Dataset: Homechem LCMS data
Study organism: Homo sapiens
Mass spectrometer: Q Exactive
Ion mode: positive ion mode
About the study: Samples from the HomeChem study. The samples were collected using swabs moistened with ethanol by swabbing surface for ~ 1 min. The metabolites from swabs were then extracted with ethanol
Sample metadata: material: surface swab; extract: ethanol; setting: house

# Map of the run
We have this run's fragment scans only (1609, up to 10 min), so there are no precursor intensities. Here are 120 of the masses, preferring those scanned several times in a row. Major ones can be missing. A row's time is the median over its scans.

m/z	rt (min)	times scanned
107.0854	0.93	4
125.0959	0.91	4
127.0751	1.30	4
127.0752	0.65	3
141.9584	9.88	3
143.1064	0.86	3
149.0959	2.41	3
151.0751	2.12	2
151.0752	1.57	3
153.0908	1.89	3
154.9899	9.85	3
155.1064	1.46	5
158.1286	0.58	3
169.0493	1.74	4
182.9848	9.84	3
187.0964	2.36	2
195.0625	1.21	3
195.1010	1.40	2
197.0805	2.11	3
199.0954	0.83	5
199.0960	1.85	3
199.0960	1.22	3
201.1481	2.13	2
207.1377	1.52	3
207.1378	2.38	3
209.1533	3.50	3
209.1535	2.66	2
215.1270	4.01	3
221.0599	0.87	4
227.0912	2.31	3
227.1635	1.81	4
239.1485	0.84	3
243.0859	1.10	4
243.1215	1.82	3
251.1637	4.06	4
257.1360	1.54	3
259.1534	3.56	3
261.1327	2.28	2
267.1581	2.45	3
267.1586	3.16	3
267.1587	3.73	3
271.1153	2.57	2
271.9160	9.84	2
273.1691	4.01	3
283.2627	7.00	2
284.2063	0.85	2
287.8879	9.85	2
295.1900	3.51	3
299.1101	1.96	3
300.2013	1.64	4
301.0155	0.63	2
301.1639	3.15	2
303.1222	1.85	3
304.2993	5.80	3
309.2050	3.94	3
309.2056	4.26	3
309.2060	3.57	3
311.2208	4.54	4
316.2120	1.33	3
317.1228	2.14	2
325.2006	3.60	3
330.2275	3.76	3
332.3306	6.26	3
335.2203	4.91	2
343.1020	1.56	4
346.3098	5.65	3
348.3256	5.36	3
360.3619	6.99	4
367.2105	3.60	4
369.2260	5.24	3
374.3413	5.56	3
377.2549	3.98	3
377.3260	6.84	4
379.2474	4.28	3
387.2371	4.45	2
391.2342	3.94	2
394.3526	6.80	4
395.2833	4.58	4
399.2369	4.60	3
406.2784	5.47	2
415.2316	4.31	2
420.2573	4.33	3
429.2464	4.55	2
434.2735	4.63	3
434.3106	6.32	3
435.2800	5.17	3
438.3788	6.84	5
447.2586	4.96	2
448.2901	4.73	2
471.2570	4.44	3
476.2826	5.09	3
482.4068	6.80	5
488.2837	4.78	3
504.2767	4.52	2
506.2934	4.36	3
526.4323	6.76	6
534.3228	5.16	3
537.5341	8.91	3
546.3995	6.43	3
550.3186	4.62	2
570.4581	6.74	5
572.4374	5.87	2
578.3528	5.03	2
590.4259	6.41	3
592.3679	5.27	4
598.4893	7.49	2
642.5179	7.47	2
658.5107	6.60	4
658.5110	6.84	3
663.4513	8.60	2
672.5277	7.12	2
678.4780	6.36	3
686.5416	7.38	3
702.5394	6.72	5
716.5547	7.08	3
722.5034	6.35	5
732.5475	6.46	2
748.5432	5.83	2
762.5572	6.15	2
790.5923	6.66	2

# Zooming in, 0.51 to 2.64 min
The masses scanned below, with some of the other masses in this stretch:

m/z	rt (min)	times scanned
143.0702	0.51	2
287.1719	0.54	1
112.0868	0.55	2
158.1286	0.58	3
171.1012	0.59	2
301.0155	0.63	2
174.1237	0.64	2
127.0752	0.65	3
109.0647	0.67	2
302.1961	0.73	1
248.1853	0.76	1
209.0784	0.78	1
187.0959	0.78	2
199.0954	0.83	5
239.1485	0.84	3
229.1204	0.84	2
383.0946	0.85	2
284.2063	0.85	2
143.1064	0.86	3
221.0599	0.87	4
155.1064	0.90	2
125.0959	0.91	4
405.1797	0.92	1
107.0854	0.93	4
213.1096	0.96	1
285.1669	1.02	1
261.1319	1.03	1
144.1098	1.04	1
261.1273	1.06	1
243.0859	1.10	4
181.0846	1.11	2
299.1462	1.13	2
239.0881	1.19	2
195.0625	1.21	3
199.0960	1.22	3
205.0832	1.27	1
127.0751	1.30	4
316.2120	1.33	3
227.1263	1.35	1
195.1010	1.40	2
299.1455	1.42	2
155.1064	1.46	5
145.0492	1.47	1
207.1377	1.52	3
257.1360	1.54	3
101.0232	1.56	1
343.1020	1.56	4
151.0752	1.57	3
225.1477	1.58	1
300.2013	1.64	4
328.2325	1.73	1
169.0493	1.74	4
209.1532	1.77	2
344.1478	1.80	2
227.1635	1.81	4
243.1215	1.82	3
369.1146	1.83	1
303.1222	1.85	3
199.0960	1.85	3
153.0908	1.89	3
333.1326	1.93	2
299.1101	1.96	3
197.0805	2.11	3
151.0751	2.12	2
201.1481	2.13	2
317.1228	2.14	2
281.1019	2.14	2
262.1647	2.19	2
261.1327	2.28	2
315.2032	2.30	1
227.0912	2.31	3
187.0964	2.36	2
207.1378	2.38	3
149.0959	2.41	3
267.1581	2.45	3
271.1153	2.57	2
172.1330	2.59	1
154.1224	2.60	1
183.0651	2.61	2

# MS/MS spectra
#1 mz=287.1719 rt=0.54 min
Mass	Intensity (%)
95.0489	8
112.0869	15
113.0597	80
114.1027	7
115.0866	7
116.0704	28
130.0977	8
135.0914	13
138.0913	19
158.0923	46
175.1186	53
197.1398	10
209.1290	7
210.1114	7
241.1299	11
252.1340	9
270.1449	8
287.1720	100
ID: Likely formula C12H22N4O4 ([M+H]+, ion C12H23N4O4+). (p = 0.76).
Annotated peaks:
287.1720: C12H23N4O4+ precursor
270.1449: C12H20N3O4+ (NH3 lost)
252.1340: C12H18N3O3+ (H2O + NH3 lost)
241.1299: C10H17N4O3+ (C2H6O lost)
210.1114: C11H16NO3+ (CH7N3O lost)
209.1290: C11H17N2O2+ (CH6N2O2 lost)
197.1398: C9H17N4O+ (C3H6O3 lost)
175.1186: C6H15N4O2+
158.0923: C6H12N3O2+
138.0913: C8H12NO+
130.0977: C5H12N3O+
116.0704: C5H10NO2+
115.0866: C5H11N2O+
114.1027: C5H12N3+
113.0597: C6H9O2+
112.0869: C5H10N3+
95.0489: C6H7O+

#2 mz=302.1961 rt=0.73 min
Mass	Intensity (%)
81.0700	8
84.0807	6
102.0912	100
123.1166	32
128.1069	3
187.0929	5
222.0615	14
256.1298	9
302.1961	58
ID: Tentatively CC1(C)CC(OC(=O)CCC(=O)O)CC(C)(C)N1CCO (C15H27NO5, [M+H]+). (p = 0.54).
Possible structures for C15H27NO5 [M+H]+ (probability):
CC1(C)CC(OC(=O)CCC(=O)O)CC(C)(C)N1CCO (54%)
CC1(C)CC(O)CC(C)(C)N1CCOC(=O)CCC(=O)O (7%)
CCON1C(C)(C)CC(OC(=O)CCC(=O)O)CC1(C)C (3%)
not listed (36%)
Annotated peaks:
302.1961: C15H28NO5+ precursor
123.1166: C9H15+
102.0912: C5H12NO+
84.0807: C5H10N+
81.0700: C6H9+

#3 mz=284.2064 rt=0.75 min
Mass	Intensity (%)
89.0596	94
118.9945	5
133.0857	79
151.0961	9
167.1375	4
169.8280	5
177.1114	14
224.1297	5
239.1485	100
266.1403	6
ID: Tentatively 3,6,9,12,15-Pentaoxaheptadecan-1-ol, CCOCCOCCOCCOCCOCCO (C12H26O6, [M+NH4]+). (p = 0.54). Likely class: Organooxygen compounds.
Possible structures for C12H26O6 [M+NH4]+ (probability):
3,6,9,12,15-Pentaoxaheptadecan-1-ol, CCOCCOCCOCCOCCOCCO (54%)
not listed (46%)
Annotated peaks:
239.1485: C10H23O6+ (C2H7N lost)
151.0961: C6H15O4+
133.0857: C6H13O3+
89.0596: C4H9O2+

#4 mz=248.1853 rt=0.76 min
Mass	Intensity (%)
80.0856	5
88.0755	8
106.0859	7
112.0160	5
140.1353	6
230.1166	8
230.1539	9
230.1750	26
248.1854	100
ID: Ion formula probably C12H26NO4+. (p = 0.85).
Possible structures for C12H25NO4 [M+H]+ (probability):
2-hexyl-2-(hydroxymethyl)piperidine-3,4,5-triol, CCCCCCC1(CO)NCC(O)C(O)C1O (6%)
CCCCCCC(O)C1NC(CO)C(O)C1O (6%)
CCCCC(O)CCC(=O)N(CCO)CCO (in silico) (5%)
not listed (83%)
Annotated peaks:
248.1854: C12H26NO4+ precursor
230.1750: C12H24NO3+ (H2O lost)
106.0859: C4H12NO2+
88.0755: C4H10NO+

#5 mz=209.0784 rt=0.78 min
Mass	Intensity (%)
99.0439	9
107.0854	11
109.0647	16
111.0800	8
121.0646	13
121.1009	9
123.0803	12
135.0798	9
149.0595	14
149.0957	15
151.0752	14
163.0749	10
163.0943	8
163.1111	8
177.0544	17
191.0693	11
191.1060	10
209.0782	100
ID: Likely formula C9H14O4 ([M+Na]+, ion C9H14NaO4+). This ion alone may not settle the call. (p = 0.89).
Annotated peaks:
209.0782: C9H14NaO4+ precursor
151.0752: C9H11O2+
149.0595: C9H9O2+
123.0803: C8H11O+ (CH3NaO3 lost)
121.0646: C8H9O+
111.0800: C7H11O+ (C2H3NaO3 lost)
109.0647: C7H9O+
107.0854: C8H11+
99.0439: C5H7O2+

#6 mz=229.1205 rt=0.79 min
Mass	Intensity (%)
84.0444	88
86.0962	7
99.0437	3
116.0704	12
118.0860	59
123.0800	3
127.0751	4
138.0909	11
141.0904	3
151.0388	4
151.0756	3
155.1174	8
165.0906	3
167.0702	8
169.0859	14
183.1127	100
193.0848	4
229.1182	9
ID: By mass alone: 86.0962 C5H12N+. No formula scored well. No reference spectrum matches.

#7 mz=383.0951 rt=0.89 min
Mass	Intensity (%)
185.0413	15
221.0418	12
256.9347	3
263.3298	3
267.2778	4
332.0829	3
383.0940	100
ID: Ion formula probably C15H20NaO10+. (p = 0.82).
Possible structures for C15H20O10 [M+Na]+ (probability):
Glucosyringic acid, COc1cc(C(=O)O)cc(OC)c1OC1OC(CO)C(O)C(O)C1O (6%)
COc1cc(C(=O)OC2OC(CO)C(O)C(O)C2O)cc(O)c1OC (6%)
Benzoic acid + 1O, 2MeO, O-Hex, COc1cc(C(=O)OC2OC(CO)C(O)C(O)C2O)cc(OC)c1O (6%)
COc1cc(C(=O)O)c(OC)cc1OC1OC(CO)C(O)C(O)C1O (in silico) (4%)
COc1cc(C(=O)O)cc(CO)c1OC1OC(CO)C(O)C(O)C1O (4%)
not listed (74%)
Annotated peaks:
383.0940: C15H20NaO10+ precursor
221.0418: C9H10NaO5+
185.0413: C6H10NaO5+

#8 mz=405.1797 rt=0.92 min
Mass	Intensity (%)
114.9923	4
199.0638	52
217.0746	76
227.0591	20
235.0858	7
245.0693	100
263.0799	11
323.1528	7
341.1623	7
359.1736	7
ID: Formula candidates: C15H35O8P2+ 0.32; C16H29N4O6S+ 0.20; C20H31NaO5P+ 0.11. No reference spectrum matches.

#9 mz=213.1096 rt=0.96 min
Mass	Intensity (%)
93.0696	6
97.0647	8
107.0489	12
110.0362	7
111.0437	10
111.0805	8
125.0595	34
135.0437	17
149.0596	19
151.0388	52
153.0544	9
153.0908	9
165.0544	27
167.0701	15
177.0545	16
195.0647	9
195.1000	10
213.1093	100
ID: Ion formula probably C9H18NaO4+. This scan alone may not settle the call.

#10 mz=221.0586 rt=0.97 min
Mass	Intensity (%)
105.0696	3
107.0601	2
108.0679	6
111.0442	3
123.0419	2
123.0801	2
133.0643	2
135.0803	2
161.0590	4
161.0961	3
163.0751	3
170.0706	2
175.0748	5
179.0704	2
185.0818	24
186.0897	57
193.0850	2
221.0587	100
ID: Likely formula C10H9ClN4 ([M+H]+, ion C10H10ClN4+). This scan alone may not settle the call. (p = 0.78).
Annotated peaks:
221.0587: C10H10ClN4+ precursor
186.0897: C10H10N4+•
185.0818: C10H9N4+ (HCl lost)
105.0696: C8H9+

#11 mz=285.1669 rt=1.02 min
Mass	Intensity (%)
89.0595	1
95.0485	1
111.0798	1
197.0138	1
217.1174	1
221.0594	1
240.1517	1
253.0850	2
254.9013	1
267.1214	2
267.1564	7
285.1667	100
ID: Ion formula probably C13H26NaO5+.

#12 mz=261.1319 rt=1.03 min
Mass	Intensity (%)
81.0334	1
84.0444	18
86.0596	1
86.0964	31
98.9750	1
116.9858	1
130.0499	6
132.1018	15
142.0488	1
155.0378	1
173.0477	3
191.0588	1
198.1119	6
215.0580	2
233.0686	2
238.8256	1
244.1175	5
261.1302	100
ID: By mass alone: 132.1018 C6H14NO2+, 86.0964 C5H12N+, 84.0444 C4H6NO+. Commonly read as 86.0964 (leucine or isoleucine immonium), 84.0444 (glutamate or glutamine fragment), though other structures fit. No formula scored well. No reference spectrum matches.

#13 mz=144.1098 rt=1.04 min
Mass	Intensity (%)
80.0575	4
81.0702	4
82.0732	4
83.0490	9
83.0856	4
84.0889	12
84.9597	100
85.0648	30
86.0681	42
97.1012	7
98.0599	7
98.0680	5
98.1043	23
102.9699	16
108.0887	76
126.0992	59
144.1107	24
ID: The ion is C8H15O2+. What was isolated is the M+1 isotope of that ion.

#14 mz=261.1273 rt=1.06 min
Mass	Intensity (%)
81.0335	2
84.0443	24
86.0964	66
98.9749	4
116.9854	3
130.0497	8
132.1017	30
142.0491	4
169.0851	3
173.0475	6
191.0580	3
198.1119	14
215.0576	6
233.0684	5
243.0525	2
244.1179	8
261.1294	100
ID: By mass alone: 142.0491 C6H8NO3+, 132.1017 C6H14NO2+, 130.0497 C5H8NO3+, 86.0964 C5H12N+, 84.0443 C4H6NO+. Commonly read as 86.0964 (leucine or isoleucine immonium), 84.0443 (glutamate or glutamine fragment), though other structures fit. Formula candidates: C11H21N2O3S+ 0.40. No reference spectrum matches.

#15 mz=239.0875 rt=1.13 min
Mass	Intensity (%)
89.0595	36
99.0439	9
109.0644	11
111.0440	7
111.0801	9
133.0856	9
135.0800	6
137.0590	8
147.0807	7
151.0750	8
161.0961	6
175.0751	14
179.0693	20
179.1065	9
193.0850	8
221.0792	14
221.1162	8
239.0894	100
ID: Likely formula C10H16O5 ([M+Na]+, ion C10H16NaO5+). (p = 0.84).
Annotated peaks:
239.0894: C10H16NaO5+ precursor
179.0693: C10H11O3+
151.0750: C9H11O2+
147.0807: C10H11O+
137.0590: C8H9O2+
133.0856: C6H13O3+
111.0801: C7H11O+
111.0440: C6H7O2+
109.0644: C7H9O+
99.0439: C5H7O2+
89.0595: C4H9O2+

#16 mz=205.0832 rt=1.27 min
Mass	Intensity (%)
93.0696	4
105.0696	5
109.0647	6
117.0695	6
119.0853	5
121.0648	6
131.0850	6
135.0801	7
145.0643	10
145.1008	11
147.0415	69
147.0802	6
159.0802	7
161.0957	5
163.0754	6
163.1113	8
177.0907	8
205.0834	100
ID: Ion formula probably C10H14NaO3+. (p = 0.73).
Possible structures for C10H14O3 [M+Na]+ (probability):
2,2,6-trimethyl-7,7a-dihydro-3aH-1,3-benzodioxol-4-one, CC1=CC(=O)C2OC(C)(C)OC2C1 (9%)
2,2-dimethyl-4,4a,8,8a-tetrahydro-1,3-benzodioxin-5-one, CC1(C)OCC2C(=O)C=CCC2O1 (7%)
5-[(4S)-2,2-dimethyl-1,3-dioxolan-4-yl]penta-2,4-dienal, CC1(C)OCC(C=CC=CC=O)O1 (6%)
2,2,3a-trimethyl-4,7a-dihydro-1,3-benzodioxol-5-one, CC1(C)OC2C=CC(=O)CC2(C)O1 (4%)
2,2,7a-trimethyl-3a,4-dihydro-1,3-benzodioxol-5-one, CC1(C)OC2CC(=O)C=CC2(C)O1 (3%)
not listed (71%)
Annotated peaks:
205.0834: C10H14NaO3+ precursor
163.0754: C10H11O2+
147.0802: C10H11O+
147.0415: C7H8NaO2+ (C3H6O lost)
145.0643: C10H9O+
131.0850: C10H11+
121.0648: C8H9O+ (C2H5NaO2 lost)
119.0853: C9H11+ (CH3NaO3 lost)
117.0695: C9H9+
109.0647: C7H9O+ (C3H5NaO2 lost)
105.0696: C8H9+
93.0696: C7H9+

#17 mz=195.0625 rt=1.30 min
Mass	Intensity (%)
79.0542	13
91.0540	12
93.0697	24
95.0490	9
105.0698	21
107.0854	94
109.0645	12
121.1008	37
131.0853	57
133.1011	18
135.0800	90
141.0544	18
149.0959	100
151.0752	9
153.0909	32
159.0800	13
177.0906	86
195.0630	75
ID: Ion formula probably C8H12NaO4+.

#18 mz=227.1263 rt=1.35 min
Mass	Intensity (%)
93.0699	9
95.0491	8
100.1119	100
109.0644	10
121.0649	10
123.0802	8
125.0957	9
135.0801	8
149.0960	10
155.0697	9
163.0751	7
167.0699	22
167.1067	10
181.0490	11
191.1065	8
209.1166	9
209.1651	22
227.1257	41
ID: Likely formula C12H18O4 ([M+H]+, ion C12H19O4+).

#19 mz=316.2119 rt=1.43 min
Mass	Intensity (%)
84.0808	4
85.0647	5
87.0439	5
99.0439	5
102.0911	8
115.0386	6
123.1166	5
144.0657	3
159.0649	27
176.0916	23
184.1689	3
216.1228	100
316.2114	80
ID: Tentatively COC(=O)CCC(=O)OCCN1C(C)(C)CC(O)CC1(C)C (C16H29NO5, [M+H]+). (p = 0.66).
Possible structures for C16H29NO5 [M+H]+ (probability):
COC(=O)CCC(=O)OCCN1C(C)(C)CC(O)CC1(C)C (66%)
C=C(CC(=O)OC)OOCCN1C(C)(C)CC(O)CC1(C)C (6%)
COC(=O)CCC(=O)OCCN1C(C)(C)CCC(O)C1(C)C (3%)
not listed (25%)
Annotated peaks:
316.2114: C16H30NO5+ precursor
216.1228: C10H18NO4+
176.0916: C7H14NO4+
159.0649: C7H11O4+
123.1166: C9H15+
115.0386: C5H7O3+
102.0911: C5H12NO+
99.0439: C5H7O2+
87.0439: C4H7O2+
85.0647: C5H9O+

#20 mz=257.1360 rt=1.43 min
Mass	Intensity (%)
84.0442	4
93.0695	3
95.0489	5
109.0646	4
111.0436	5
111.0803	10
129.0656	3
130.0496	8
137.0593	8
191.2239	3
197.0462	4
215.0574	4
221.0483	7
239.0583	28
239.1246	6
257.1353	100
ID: Ion formula probably C11H22NaO5+. This scan alone may not settle the call.

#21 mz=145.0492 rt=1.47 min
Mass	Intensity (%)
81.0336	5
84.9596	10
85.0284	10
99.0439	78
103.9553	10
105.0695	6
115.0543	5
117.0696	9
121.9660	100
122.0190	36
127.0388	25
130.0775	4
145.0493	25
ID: The ion is C6H9O4+.

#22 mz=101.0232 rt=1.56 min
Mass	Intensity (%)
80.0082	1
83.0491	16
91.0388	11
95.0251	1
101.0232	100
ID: Ion formula probably C4H5O3+.

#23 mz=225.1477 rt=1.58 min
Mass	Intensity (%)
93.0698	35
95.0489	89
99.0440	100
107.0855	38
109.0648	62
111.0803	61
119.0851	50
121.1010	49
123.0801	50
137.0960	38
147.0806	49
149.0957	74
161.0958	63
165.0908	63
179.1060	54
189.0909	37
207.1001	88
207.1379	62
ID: Likely formula C13H20O3 ([M+H]+, ion C13H21O3+). (p = 0.87).
Annotated peaks:
207.1379: C13H19O2+ (H2O lost)
179.1060: C11H15O2+ (C2H6O lost)
165.0908: C10H13O2+ (C3H8O lost)
161.0958: C11H13O+
149.0957: C10H13O+ (C3H8O2 lost)
147.0806: C10H11O+
137.0960: C9H13O+ (C4H8O2 lost)
123.0801: C8H11O+
121.1010: C9H13+
119.0851: C9H11+
111.0803: C7H11O+
109.0648: C7H9O+
107.0855: C8H11+
99.0440: C5H7O2+
95.0489: C6H7O+
93.0698: C7H9+

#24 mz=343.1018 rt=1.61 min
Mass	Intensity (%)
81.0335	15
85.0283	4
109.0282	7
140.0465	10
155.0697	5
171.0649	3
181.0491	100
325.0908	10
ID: [M+H-H2O]+ of C15H20O10; a weak lead is COc1cc(C(=O)OCC2OC(O)C(O)C(O)C2O)cc(OC)c1O or something close to it. (p = 0.59). Likely class: Tannins.
Annotated peaks:
325.0908: C15H17O8+ (H2O lost)
181.0491: C9H9O4+
155.0697: C8H11O3+
109.0282: C6H5O2+
81.0335: C5H5O+

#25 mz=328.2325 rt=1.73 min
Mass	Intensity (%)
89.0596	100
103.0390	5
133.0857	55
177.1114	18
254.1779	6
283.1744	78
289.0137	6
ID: Tentatively CCOCCOCCOCCOCCOCCOCCO (C14H30O7, [M+NH4]+). (p = 0.63). Likely class: Organooxygen compounds.
Possible structures for C14H30O7 [M+NH4]+ (probability):
CCOCCOCCOCCOCCOCCOCCO (63%)
not listed (37%)
Annotated peaks:
283.1744: C12H27O7+ (C2H7N lost)
177.1114: C8H17O4+
133.0857: C6H13O3+
103.0390: C4H7O3+
89.0596: C4H9O2+

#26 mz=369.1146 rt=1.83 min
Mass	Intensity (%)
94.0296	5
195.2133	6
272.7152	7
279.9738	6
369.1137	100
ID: Ion formula probably C15H22NaO9+. This scan alone may not settle the call.

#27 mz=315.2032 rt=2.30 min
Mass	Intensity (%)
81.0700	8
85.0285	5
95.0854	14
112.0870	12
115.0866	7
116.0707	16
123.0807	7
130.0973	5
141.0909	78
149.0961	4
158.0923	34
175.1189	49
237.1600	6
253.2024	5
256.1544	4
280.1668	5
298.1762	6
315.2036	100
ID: Likely formula C14H26N4O4 ([M+H]+, ion C14H27N4O4+). (p = 0.76).
Annotated peaks:
315.2036: C14H27N4O4+ precursor
298.1762: C14H24N3O4+ (NH3 lost)
256.1544: C13H22NO4+ (CH5N3 lost)
253.2024: C13H25N4O+ (CH2O3 lost)
237.1600: C13H21N2O2+ (CH6N2O2 lost)
175.1189: C6H15N4O2+
158.0923: C6H12N3O2+
149.0961: C10H13O+
141.0909: C8H13O2+
130.0973: C5H12N3O+
123.0807: C8H11O+
116.0707: C5H10NO2+
115.0866: C5H11N2O+
112.0870: C5H10N3+
95.0854: C7H11+
85.0285: C4H5O2+
81.0700: C6H9+

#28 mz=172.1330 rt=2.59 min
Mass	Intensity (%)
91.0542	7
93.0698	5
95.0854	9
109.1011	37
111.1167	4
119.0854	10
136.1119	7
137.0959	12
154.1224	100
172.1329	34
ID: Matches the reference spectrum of gabapentin. Formula C9H17NO2, ion [M+H]+, structure NCC1(CC(=O)O)CCCCC1. A positional isomer or stereoisomer could give the same spectrum. Class: Organic acids and derivatives / Carboxylic acids and derivatives.
Annotated peaks:
172.1329: C9H18NO2+ precursor
154.1224: C9H16NO+ (H2O lost)
137.0959: C9H13O+ (H2O + NH3 lost)
136.1119: C9H14N+ (2 H2O lost)
119.0854: C9H11+ (2 H2O + NH3 lost)
109.1011: C8H13+ (CH5NO2 lost)
95.0854: C7H11+ (C2H7NO2 lost)
93.0698: C7H9+
91.0542: C7H7+

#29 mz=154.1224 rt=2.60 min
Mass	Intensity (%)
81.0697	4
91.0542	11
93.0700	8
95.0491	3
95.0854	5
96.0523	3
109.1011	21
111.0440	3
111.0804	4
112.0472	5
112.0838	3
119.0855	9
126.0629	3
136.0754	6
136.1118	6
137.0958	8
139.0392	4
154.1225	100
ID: Appears at about the same time as scan 28, and together they fit one molecule, C9H17NO2, as [M+H]+ there and [M+H-H2O]+ here. The ion is then C9H16NO+.
Annotated peaks:
154.1225: C9H16NO+ precursor
137.0958: C9H13O+ (NH3 lost)
136.1118: C9H14N+ (H2O lost)
119.0855: C9H11+ (H2O + NH3 lost)
111.0804: C7H11O+ (C2H5N lost)
109.1011: C8H13+ (CH3NO lost)
95.0854: C7H11+ (C2H5NO lost)
95.0491: C6H7O+ (C3H9N lost)
93.0700: C7H9+ (C2H7NO lost)
91.0542: C7H7+
81.0697: C6H9+ (C3H7NO lost)

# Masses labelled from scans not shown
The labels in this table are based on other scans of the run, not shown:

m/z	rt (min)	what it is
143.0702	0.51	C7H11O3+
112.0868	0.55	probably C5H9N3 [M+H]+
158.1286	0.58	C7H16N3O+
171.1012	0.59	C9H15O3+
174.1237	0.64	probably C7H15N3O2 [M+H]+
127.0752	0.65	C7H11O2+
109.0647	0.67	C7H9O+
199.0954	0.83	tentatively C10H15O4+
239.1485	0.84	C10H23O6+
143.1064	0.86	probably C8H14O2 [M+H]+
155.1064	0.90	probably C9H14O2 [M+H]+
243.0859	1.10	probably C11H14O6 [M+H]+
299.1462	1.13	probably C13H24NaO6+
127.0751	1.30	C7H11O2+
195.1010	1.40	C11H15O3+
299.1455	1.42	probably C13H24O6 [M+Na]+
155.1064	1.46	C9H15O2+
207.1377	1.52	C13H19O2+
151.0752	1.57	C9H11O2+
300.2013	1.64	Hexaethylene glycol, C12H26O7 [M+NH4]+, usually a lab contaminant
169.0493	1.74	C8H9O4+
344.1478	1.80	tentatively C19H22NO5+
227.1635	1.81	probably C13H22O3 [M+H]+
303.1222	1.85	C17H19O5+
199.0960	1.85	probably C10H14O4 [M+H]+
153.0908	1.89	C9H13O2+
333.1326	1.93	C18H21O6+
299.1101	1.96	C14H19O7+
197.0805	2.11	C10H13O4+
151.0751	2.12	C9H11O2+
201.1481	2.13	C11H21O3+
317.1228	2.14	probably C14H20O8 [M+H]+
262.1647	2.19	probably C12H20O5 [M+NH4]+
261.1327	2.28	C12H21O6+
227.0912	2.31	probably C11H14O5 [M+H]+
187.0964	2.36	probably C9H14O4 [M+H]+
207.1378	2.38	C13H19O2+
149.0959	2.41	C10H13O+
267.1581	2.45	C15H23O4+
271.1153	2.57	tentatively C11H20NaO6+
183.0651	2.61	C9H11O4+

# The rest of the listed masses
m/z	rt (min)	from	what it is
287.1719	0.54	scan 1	probably C12H22N4O4 [M+H]+
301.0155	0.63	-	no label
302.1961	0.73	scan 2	tentatively CC1(C)CC(OC(=O)CCC(=O)O)CC(C)(C)N1CCO, C15H27NO5 [M+H]+, usually a lab contaminant
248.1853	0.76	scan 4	tentatively C12H26NO4+
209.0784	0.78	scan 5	probably C9H14O4 [M+Na]+
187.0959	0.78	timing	probably [M+H]+ of the molecule that gives 209.0784 (C9H14O4)
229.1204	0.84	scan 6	no label
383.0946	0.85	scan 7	tentatively C15H20NaO10+
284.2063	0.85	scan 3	tentatively 3,6,9,12,15-Pentaoxaheptadecan-1-ol, C12H26O6 [M+NH4]+, usually a lab contaminant
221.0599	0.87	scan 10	probably C10H9ClN4 [M+H]+
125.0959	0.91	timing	probably [M+H-H2O]+ of the molecule that gives 143.1064 (C8H14O2)
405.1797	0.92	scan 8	no label
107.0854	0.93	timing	probably [M+H-2H2O]+ of the molecule that gives 143.1064 (C8H14O2)
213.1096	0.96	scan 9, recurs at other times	tentatively C9H18NaO4+ (perhaps background, or a peak's tail)
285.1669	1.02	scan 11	tentatively C13H26NaO5+
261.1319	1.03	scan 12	no label
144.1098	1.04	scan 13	perhaps an isotope peak of C8H15O2+
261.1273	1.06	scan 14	no label
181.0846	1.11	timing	probably [M+H-2H2O]+ of the molecule that gives 239.0881 (C10H16O5)
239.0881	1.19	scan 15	probably C10H16O5 [M+Na]+
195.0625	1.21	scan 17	tentatively C8H12NaO4+
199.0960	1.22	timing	probably [M+H-H2O]+ of the molecule that gives 239.0881 (C10H16O5)
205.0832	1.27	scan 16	tentatively C10H14NaO3+
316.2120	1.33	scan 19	tentatively COC(=O)CCC(=O)OCCN1C(C)(C)CC(O)CC1(C)C, C16H29NO5 [M+H]+, usually a lab contaminant
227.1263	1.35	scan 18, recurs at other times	probably C12H18O4 [M+H]+ (perhaps background, or a peak's tail)
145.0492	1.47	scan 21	probably C6H9O4+
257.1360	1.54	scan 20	tentatively C11H22NaO5+
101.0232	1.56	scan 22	tentatively C4H5O3+
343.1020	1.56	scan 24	tentatively COc1cc(C(=O)OCC2OC(O)C(O)C(O)C2O)cc(OC)c1O or an isomer, C15H20O10 [M+H-H2O]+
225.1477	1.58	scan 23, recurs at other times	probably C13H20O3 [M+H]+ (perhaps background, or a peak's tail)
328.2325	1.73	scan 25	tentatively CCOCCOCCOCCOCCOCCOCCO, C14H30O7 [M+NH4]+, usually a lab contaminant
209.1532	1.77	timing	probably [M+H-H2O]+ of the molecule that gives 227.1635 (C13H22O3)
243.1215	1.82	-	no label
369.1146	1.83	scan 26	tentatively C15H22NaO9+
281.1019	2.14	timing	probably [M+H-2H2O]+ of the molecule that gives 317.1228 (C14H20O8)
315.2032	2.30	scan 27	probably C14H26N4O4 [M+H]+
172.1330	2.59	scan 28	putatively gabapentin, C9H17NO2 [M+H]+
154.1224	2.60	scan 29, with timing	probably [M+H-H2O]+ of the molecule that gives 172.1330 (putatively gabapentin)

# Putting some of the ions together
- At 0.78 min, 2 masses probably come from one molecule, C9H14O4: 209.0784 [M+Na]+ and 187.0959 [M+H]+.
- At 0.86 min, 3 masses probably come from one molecule, C8H14O2: 143.1064 [M+H]+, 125.0959 [M+H-H2O]+ and 107.0854 [M+H-2H2O]+.
- At 1.19 min, 3 masses probably come from one molecule, C10H16O5: 239.0881 [M+Na]+, 199.0960 [M+H-H2O]+ and 181.0846 [M+H-2H2O]+.
- At 1.81 min, 2 masses probably come from one molecule, C13H22O3: 227.1635 [M+H]+ and 209.1532 [M+H-H2O]+.
- At 2.14 min, 2 masses probably come from one molecule, C14H20O8: 317.1228 [M+H]+ and 281.1019 [M+H-2H2O]+.
- At 2.59 min, 2 masses probably come from one molecule, putatively gabapentin (C9H17NO2): 172.1330 [M+H]+ and 154.1224 [M+H-H2O]+.